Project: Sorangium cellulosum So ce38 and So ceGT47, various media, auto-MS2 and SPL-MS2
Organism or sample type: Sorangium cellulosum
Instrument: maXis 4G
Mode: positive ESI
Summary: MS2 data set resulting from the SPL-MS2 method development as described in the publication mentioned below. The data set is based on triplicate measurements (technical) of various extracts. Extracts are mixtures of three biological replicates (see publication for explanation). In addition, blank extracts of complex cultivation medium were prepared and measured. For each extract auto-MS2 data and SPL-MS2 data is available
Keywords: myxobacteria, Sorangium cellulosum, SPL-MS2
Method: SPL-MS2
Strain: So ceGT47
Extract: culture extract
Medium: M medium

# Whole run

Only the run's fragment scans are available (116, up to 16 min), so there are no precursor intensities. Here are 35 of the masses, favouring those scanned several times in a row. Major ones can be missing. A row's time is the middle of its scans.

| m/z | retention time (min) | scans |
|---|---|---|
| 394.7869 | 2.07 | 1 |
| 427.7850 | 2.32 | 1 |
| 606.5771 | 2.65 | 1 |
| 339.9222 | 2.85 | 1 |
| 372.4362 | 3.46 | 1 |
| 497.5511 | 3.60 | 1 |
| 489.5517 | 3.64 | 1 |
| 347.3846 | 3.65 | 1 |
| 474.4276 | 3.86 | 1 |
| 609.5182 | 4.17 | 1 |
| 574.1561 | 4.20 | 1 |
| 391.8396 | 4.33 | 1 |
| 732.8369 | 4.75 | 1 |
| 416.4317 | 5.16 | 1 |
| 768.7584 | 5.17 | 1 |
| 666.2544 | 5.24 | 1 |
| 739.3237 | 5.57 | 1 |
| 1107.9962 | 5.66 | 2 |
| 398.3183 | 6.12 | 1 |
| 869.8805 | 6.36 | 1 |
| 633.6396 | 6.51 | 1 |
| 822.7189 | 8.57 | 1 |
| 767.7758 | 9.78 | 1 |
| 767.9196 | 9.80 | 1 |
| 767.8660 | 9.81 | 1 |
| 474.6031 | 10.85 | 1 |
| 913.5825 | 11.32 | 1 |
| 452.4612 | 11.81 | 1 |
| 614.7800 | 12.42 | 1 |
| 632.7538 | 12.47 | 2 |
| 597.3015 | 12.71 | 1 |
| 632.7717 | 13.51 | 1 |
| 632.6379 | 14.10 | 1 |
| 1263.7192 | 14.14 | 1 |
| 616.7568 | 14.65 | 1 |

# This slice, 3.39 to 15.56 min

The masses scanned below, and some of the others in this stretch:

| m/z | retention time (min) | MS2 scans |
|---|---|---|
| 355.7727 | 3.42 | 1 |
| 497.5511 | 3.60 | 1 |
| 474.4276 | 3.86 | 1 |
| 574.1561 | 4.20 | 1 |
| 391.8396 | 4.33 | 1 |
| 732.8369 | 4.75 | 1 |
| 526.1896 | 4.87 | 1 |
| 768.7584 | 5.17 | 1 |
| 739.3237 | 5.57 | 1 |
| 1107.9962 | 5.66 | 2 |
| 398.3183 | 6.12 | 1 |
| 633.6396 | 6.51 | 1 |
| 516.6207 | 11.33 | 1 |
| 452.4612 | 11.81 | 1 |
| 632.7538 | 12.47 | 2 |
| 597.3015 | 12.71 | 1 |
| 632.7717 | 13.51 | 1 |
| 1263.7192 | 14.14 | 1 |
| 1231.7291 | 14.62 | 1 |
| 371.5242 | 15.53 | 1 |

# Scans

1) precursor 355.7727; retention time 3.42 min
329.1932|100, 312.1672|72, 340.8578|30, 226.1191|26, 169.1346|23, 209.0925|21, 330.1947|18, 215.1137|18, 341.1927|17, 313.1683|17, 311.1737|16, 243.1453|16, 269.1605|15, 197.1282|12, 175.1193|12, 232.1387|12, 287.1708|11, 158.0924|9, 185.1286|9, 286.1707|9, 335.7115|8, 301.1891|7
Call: No annotation.

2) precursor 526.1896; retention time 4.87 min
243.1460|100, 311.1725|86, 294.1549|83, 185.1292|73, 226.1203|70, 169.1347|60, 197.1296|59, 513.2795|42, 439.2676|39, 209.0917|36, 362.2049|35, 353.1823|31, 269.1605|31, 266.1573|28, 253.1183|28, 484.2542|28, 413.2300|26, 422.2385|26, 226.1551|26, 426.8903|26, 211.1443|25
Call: By mass alone: 169.1347 C9H17N2O+. Candidate ion formulas, none certain: C24H33KN5O4S+, score 0.45.

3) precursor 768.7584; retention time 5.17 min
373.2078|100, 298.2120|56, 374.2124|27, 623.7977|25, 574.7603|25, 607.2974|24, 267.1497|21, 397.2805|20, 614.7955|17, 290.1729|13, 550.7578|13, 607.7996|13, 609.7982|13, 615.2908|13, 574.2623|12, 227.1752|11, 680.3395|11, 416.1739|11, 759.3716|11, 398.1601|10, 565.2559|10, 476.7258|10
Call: Best ion formula, uncertain: C52H98NO2+. Much of the strong signal is not assigned to this ion.

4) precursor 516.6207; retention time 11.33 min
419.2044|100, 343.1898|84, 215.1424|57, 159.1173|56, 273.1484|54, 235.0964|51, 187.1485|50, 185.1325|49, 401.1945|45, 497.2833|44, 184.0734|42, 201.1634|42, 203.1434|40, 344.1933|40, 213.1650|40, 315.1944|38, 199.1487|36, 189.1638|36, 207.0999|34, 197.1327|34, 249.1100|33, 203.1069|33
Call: By mass alone: 159.1173 C12H15+.

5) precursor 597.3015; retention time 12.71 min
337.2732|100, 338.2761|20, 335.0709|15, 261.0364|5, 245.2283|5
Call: Likely the lipid LPI 18:2 (C27H49O12P, [M+H]+). Estimated probability 0.78.
Assigned peaks: 261.0364 C6H14O9P+; 337.2732 C21H37O3+

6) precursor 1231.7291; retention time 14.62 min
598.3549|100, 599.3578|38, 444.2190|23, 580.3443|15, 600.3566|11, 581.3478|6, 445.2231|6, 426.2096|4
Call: Best ion formula, uncertain: C70H107N2O12S2+. Another ion of the same compound would help confirm this. Much of the strong signal is not assigned to this ion.

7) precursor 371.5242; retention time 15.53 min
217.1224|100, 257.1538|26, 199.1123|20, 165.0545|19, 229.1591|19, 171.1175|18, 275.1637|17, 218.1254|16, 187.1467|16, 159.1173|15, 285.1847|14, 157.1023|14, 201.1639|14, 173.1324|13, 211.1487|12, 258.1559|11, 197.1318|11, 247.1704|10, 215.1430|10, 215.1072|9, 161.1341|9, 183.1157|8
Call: By mass alone: 171.1175 C13H15+, 159.1173 C12H15+, 157.1023 C12H13+.

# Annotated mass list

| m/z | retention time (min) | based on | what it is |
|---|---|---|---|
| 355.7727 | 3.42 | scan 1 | no label |
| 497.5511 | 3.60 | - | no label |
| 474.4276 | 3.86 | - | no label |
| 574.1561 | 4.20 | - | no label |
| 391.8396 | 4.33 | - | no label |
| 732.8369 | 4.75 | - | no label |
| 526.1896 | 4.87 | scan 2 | no label |
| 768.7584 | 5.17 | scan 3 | tentatively C52H98NO2+ (the spectrum may be mixed) |
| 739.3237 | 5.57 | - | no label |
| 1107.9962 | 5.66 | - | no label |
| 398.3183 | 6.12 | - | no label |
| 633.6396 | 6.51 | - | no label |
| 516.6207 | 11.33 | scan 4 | no label |
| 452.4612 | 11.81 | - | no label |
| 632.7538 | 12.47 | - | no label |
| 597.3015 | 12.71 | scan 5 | likely LPI 18:2, C27H49O12P [M+H]+ |
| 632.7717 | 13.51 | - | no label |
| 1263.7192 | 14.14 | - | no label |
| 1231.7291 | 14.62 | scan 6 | tentatively C70H107N2O12S2+ (the spectrum may be mixed) |
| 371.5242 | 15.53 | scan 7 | no label |